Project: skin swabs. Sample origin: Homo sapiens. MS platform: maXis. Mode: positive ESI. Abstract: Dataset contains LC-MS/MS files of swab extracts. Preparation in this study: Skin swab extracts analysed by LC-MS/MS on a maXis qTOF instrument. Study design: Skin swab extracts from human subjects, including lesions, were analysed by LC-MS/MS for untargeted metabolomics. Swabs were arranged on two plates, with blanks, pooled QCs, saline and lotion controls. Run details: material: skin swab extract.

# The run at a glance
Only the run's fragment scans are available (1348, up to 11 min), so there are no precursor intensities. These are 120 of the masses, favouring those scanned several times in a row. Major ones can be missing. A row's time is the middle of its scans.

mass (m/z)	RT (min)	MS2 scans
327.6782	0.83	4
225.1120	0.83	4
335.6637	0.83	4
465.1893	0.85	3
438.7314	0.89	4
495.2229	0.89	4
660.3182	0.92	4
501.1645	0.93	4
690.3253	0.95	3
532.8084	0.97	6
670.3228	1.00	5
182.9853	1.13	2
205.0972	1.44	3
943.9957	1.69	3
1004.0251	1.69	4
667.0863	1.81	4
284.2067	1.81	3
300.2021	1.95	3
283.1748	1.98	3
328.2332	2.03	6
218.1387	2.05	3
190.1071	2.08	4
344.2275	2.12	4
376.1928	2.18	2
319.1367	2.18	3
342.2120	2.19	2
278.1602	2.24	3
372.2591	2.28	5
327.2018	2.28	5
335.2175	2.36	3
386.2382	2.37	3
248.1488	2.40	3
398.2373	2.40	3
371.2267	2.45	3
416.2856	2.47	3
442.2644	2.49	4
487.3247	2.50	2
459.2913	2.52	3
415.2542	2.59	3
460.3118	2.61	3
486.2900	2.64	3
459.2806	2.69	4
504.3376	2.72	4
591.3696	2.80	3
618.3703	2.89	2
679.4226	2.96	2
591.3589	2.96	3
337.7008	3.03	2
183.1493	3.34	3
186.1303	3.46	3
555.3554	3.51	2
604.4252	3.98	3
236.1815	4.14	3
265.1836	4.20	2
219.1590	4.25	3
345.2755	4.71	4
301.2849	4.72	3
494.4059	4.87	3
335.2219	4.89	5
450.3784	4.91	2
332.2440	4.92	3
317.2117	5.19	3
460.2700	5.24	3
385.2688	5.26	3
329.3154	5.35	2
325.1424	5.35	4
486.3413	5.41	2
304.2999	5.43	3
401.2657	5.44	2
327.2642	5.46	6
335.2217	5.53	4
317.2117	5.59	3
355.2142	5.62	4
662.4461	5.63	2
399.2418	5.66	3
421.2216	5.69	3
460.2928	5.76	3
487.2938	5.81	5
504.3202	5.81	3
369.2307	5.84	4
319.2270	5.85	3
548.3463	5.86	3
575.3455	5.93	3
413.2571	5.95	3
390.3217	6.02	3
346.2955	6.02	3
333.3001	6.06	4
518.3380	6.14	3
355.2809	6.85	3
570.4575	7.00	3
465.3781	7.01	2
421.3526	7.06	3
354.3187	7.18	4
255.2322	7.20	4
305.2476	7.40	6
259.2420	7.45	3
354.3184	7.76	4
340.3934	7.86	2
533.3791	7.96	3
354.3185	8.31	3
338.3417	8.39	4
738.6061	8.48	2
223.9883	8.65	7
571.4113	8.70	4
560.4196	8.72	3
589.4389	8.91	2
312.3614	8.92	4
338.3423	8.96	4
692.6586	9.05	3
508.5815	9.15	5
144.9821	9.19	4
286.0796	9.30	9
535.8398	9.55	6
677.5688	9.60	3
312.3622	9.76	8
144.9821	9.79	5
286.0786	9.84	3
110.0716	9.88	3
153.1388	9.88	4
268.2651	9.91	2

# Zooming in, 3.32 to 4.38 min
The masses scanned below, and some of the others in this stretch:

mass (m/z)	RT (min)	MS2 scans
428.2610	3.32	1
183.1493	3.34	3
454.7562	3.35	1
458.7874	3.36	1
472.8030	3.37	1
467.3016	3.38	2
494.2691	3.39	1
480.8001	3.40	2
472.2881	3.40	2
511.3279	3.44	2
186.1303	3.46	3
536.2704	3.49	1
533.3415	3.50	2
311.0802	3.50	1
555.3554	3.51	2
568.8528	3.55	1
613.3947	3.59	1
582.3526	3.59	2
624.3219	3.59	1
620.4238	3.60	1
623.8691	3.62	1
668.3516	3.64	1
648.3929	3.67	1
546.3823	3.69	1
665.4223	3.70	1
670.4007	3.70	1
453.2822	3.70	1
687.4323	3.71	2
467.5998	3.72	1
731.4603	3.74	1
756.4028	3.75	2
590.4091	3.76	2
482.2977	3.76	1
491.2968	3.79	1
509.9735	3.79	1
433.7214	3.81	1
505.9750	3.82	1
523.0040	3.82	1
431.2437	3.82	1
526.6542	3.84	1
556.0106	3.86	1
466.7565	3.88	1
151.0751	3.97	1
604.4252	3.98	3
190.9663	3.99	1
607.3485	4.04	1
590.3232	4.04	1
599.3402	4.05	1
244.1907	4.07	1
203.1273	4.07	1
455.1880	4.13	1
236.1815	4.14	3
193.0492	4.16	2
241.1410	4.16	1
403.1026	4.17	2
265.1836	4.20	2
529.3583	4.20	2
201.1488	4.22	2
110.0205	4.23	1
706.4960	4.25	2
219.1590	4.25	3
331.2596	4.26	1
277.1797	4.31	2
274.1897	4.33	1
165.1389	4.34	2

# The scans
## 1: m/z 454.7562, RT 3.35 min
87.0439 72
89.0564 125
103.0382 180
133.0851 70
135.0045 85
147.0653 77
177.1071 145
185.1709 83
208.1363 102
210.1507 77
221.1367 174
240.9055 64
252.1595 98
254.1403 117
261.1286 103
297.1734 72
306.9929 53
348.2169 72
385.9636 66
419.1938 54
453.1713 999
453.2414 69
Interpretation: Fragments with one fitting formula: 103.0382 C4H7O3+, 87.0439 C4H7O2+.

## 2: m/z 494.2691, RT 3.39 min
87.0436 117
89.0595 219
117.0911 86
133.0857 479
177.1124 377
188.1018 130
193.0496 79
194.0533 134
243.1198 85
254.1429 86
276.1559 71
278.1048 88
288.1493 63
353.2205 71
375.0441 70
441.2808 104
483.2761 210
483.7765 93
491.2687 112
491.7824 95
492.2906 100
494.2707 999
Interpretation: Fragments with one fitting formula: 89.0595 C4H9O2+, 87.0436 C4H7O2+.

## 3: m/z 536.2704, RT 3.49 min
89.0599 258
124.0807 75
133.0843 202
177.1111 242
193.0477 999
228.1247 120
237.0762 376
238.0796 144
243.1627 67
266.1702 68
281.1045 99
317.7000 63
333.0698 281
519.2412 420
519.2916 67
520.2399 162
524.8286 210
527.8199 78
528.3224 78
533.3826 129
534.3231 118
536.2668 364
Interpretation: The ion is C24H42NO12+. Likely class: Benzene and substituted derivatives.
Fragment ions:
- 536.2668 precursor
- 520.2399 C23H38NO12+ (CH4 lost)
- 519.2412 C24H39O12+ (NH3 lost)
- 237.0762 C12H13O5+
- 228.1247 C11H18NO4+
- 193.0477 C10H9O4+
- 177.1111 C8H17O4+
- 133.0843 C6H13O3+
- 89.0599 C4H9O2+

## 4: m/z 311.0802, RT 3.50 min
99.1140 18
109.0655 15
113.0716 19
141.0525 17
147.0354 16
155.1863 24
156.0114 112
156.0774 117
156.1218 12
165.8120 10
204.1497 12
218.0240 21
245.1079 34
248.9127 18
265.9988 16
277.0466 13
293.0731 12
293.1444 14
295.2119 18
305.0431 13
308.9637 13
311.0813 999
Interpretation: Tentatively Sulfadimethoxine, COc1cc(NS(=O)(=O)c2ccc(N)cc2)nc(OC)n1 (C12H14N4O4S, [M+H]+). Likely class: Benzene and substituted derivatives.
Candidates for C12H14N4O4S [M+H]+, with the chance of each:
- Sulfadimethoxine, COc1cc(NS(=O)(=O)c2ccc(N)cc2)nc(OC)n1: 0.57
- Sulfadoxine, COc1ncnc(NS(=O)(=O)c2ccc(N)cc2)c1OC: 0.12
- sulphamoprine, COc1cc(OC)nc(NS(=O)(=O)c2ccc(N)cc2)n1: 0.10
- COc1cc(NS(=O)(=O)c2ccc(N)cc2)nc(CO)n1 (in silico): 0.04
- something else: 0.17
Fragment ions:
- 311.0813 precursor
- 293.0731 C12H13N4O3S+ (H2O lost)
- 218.0240 C6H8N3O4S+ (C6H7N lost)
- 156.0774 C6H10N3O2+
- 156.0114 C6H6NO2S+
- 113.0716 C5H9N2O+
- 109.0655 C7H9O+

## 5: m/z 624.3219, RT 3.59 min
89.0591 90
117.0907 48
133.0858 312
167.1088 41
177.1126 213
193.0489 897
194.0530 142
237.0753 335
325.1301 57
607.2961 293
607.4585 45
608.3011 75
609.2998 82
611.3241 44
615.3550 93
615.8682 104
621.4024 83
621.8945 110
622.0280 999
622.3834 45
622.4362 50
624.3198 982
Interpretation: Best ion formula, uncertain: C28H50NO14+. Another ion of the same compound would help confirm this.
Fragment ions:
- 624.3198 precursor
- 607.2961 C28H47O14+ (NH3 lost)
- 237.0753 C12H13O5+
- 193.0489 C10H9O4+
- 177.1126 C8H17O4+
- 133.0858 C6H13O3+
- 117.0907 C6H13O2+
- 89.0591 C4H9O2+

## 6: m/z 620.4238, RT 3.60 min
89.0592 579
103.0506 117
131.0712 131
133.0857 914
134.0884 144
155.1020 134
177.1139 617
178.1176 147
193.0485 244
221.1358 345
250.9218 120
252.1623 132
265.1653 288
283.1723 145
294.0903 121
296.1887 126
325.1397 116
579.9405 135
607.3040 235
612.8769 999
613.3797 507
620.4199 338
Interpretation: Fragments with one fitting formula: 89.0592 C4H9O2+.

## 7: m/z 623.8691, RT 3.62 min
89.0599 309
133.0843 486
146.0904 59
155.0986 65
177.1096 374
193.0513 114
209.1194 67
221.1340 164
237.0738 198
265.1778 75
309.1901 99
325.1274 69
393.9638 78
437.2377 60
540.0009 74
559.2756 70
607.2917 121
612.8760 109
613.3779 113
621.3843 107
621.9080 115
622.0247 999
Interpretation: Fragments with one fitting formula: 146.0904 C5H12N3O2+, 89.0599 C4H9O2+.

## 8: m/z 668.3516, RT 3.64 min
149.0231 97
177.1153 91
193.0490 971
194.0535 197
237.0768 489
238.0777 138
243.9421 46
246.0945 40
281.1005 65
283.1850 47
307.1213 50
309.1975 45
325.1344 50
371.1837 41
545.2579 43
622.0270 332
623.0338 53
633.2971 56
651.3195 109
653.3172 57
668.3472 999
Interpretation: Likely formula C30H50O15 ([M+NH4]+, ion C30H54NO15+). A better scan would help confirm this.
Fragment ions:
- 668.3472 precursor
- 651.3195 C30H51O15+ (NH3 lost)
- 281.1005 C14H17O6+
- 246.0945 C10H16NO6+
- 237.0768 C12H13O5+
- 193.0490 C10H9O4+
- 149.0231 C8H5O3+

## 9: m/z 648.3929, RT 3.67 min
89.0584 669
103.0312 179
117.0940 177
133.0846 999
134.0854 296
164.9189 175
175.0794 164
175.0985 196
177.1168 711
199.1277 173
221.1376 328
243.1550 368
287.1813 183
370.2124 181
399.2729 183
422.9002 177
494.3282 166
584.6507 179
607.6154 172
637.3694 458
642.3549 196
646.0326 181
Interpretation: Best ion formula, uncertain: C32H58NO12+. A better scan would help confirm this. Some main peaks are unassigned, so the spectrum may be mixed.

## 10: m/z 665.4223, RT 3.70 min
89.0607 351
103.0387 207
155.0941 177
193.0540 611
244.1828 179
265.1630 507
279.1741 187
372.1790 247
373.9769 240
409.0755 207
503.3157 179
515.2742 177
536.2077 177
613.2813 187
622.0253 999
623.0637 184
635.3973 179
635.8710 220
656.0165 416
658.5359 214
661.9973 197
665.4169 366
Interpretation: Best ion formula, uncertain: C32H61N2O12+. Another ion of the same compound would help confirm this. Some main peaks are unassigned, so the spectrum may be mixed.

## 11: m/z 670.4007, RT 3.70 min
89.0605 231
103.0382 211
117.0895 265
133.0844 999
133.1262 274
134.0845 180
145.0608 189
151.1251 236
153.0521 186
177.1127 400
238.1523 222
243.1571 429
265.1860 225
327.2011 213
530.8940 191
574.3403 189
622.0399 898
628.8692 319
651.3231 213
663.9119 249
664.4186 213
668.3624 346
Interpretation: Fragments with one fitting formula: 103.0382 C4H7O3+, 89.0605 C4H9O2+.

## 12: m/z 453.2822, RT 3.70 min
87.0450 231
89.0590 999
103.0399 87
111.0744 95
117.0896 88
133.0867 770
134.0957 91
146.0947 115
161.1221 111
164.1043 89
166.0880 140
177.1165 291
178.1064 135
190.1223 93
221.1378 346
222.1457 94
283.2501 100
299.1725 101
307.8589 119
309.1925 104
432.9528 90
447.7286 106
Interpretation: Fragments with one fitting formula: 89.0590 C4H9O2+, 87.0450 C4H7O2+.

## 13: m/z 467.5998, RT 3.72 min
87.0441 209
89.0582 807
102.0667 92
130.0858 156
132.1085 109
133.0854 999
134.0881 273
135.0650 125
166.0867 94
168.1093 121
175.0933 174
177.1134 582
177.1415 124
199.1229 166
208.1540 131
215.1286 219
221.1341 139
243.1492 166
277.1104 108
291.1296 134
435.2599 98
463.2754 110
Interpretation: Fragments with one fitting formula: 89.0582 C4H9O2+, 87.0441 C4H7O2+.

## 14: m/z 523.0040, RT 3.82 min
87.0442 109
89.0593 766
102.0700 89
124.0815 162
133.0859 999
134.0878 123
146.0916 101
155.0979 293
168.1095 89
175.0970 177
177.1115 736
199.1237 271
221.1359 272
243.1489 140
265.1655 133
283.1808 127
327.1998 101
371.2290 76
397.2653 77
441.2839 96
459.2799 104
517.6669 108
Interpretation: Fragments with one fitting formula: 89.0593 C4H9O2+, 87.0442 C4H7O2+.

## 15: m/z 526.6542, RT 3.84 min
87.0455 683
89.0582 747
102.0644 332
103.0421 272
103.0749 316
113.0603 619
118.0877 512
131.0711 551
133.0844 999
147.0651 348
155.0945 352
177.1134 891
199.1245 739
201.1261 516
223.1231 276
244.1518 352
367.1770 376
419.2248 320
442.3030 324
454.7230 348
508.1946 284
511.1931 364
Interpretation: Fragments with one fitting formula: 118.0877 C5H12NO2+, 102.0644 C3H8N3O+, 89.0582 C4H9O2+, 87.0455 C4H7O2+.

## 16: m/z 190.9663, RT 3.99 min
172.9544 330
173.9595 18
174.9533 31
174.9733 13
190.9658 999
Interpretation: Likely formula C7H4Cl2O2 ([M+H]+, ion C7H5Cl2O2+).
Candidates for C7H4Cl2O2 [M+H]+, with the chance of each:
- 2,4-Dichlorobenzoic acid, O=C(O)c1ccc(Cl)cc1Cl: 0.31
- 2,6-dichlorobenzoic acid, O=C(O)c1c(Cl)cccc1Cl: 0.12
- 2,5-dichlorobenzoic acid, O=C(O)c1cc(Cl)ccc1Cl: 0.05
- something else: 0.52
Fragment ions:
- 190.9658 precursor
- 172.9544 C7H3Cl2O+ (H2O lost)

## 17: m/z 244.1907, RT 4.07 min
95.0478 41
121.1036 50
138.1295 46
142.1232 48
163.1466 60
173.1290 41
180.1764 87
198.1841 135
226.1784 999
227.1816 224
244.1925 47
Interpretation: Likely formula C13H25NO3 ([M+H]+, ion C13H26NO3+).
Candidates for C13H25NO3 [M+H]+, with the chance of each:
- CCCCCC(O)C=CCNCCCC(=O)O: 0.08
- 10-oxo-10-(propylamino)decanoic acid, CCCNC(=O)CCCCCCCCC(=O)O: 0.06
- CN(C)C(=O)CCCCCCCCCC(=O)O (in silico): 0.03
- something else: 0.83
Fragment ions:
- 244.1925 precursor
- 226.1784 C13H24NO2+ (H2O lost)
- 198.1841 C12H24NO+ (CH2O2 lost)
- 180.1764 C12H22N+ (CH2O2 + H2O lost)
- 163.1466 C12H19+
- 142.1232 C8H16NO+
- 95.0478 C6H7O+

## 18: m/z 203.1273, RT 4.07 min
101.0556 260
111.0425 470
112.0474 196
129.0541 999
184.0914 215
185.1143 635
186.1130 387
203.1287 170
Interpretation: Likely formula C10H18O4 ([M+H]+, ion C10H19O4+).

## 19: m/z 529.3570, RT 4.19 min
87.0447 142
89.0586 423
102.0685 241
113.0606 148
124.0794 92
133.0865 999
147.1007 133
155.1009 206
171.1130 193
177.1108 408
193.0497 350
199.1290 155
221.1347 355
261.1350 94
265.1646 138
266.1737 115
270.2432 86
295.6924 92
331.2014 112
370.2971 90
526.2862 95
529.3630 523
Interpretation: Fragments with one fitting formula: 89.0586 C4H9O2+, 87.0447 C4H7O2+.

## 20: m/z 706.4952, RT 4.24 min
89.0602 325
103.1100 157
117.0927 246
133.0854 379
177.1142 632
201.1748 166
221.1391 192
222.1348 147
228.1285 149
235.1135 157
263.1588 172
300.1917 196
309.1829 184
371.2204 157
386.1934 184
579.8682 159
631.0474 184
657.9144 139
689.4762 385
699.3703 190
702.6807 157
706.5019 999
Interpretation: Fragments with one fitting formula: 117.0927 C6H13O2+, 103.1100 C6H15O+, 89.0602 C4H9O2+. Candidate ion formulas, none certain: C37H73NO9P+, score 0.08.

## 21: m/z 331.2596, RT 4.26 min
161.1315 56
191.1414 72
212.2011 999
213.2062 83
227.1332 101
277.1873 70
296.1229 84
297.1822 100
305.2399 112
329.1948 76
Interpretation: Candidate ion formulas, none certain: C17H35N2O4+, score 0.26.

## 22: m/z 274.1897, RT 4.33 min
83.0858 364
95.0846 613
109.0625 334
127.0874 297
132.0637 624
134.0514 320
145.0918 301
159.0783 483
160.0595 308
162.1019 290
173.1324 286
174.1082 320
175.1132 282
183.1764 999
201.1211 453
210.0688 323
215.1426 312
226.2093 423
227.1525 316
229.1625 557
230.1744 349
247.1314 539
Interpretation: Fragments with one fitting formula: 83.0858 C6H11+.

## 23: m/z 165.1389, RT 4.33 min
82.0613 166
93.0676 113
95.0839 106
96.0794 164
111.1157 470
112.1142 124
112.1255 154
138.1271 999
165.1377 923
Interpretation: Likely formula C10H16N2 ([M+H]+, ion C10H17N2+).
Fragment ions:
- 165.1377 precursor
- 138.1271 C9H16N+ (HCN lost)
- 111.1157 C8H15+ (C2H2N2 lost)
- 96.0794 C6H10N+ (C4H7N lost)
- 95.0839 C7H11+ (C3H6N2 lost)

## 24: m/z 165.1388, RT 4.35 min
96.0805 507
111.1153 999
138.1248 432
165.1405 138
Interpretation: Likely formula C10H16N2 ([M+H]+, ion C10H17N2+).
Candidates for C10H16N2 [M+H]+, with the chance of each:
- 2,5-diisocyano-2,5-dimethylhexane, [C-]#[N+]C(C)(C)CCC(C)(C)[N+]#[C-]: 0.09
- 1,8-diisocyanooctane, [C-]#[N+]CCCCCCCC[N+]#[C-]: 0.04
- something else: 0.87
Fragment ions:
- 111.1153 C8H15+ (C2H2N2 lost)
- 96.0805 C6H10N+ (C4H7N lost)

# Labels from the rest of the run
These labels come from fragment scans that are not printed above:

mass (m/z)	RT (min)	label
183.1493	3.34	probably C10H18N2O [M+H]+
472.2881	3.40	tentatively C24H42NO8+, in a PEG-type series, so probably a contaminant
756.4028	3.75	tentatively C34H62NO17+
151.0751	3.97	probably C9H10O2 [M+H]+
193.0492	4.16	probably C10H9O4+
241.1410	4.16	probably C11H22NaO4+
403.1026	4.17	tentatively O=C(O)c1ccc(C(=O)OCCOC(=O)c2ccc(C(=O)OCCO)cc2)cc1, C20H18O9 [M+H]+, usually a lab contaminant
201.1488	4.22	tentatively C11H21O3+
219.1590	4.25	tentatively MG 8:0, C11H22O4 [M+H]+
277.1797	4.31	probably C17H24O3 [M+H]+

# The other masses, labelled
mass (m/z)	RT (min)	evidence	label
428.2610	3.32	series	probably a PEG-type polymer or detergent, in a series 44.026 Da apart in neutral mass
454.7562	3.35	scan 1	unassigned
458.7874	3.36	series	probably a PEG-type polymer or detergent, in a series 44.026 Da apart in neutral mass
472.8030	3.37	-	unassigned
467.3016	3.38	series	probably a PEG-type polymer or detergent, in a series 44.026 Da apart in neutral mass
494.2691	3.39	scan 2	unassigned
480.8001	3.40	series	probably a PEG-type polymer or detergent, in a series 44.026 Da apart in neutral mass
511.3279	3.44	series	probably a PEG-type polymer or detergent, in a series 44.026 Da apart in neutral mass
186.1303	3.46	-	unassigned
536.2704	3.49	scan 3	C24H42NO12+
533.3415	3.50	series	probably a PEG-type polymer or detergent, in a series 44.026 Da apart in neutral mass
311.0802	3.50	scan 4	tentatively Sulfadimethoxine, C12H14N4O4S [M+H]+, often an added standard
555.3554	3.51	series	probably a PEG-type polymer or detergent, in a series 44.026 Da apart in neutral mass
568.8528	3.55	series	probably a PEG-type polymer or detergent, in a series 44.026 Da apart in neutral mass
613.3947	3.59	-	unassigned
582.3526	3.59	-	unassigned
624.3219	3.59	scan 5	tentatively C28H50NO14+
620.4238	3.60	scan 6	unassigned
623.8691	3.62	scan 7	unassigned
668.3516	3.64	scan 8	probably C30H50O15 [M+NH4]+
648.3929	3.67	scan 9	tentatively C32H58NO12+ (the spectrum may be mixed)
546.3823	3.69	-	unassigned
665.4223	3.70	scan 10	tentatively C32H61N2O12+ (the spectrum may be mixed)
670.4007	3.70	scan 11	unassigned
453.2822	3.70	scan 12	unassigned
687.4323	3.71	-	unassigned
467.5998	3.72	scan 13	unassigned
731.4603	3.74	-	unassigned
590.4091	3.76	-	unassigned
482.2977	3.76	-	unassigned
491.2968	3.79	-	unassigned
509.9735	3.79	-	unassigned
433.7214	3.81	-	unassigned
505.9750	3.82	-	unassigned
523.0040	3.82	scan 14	unassigned
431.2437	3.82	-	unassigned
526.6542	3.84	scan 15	unassigned
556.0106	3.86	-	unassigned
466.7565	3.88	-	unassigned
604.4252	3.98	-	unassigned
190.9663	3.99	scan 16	probably C7H4Cl2O2 [M+H]+
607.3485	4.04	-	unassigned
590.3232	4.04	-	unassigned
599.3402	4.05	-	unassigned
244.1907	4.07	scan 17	probably C13H25NO3 [M+H]+
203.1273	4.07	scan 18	probably C10H18O4 [M+H]+
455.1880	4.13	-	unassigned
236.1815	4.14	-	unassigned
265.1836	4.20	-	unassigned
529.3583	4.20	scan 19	unassigned
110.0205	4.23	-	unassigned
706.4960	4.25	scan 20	unassigned
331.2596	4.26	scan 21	unassigned
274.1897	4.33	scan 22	unassigned
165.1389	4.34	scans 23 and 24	probably C10H16N2 [M+H]+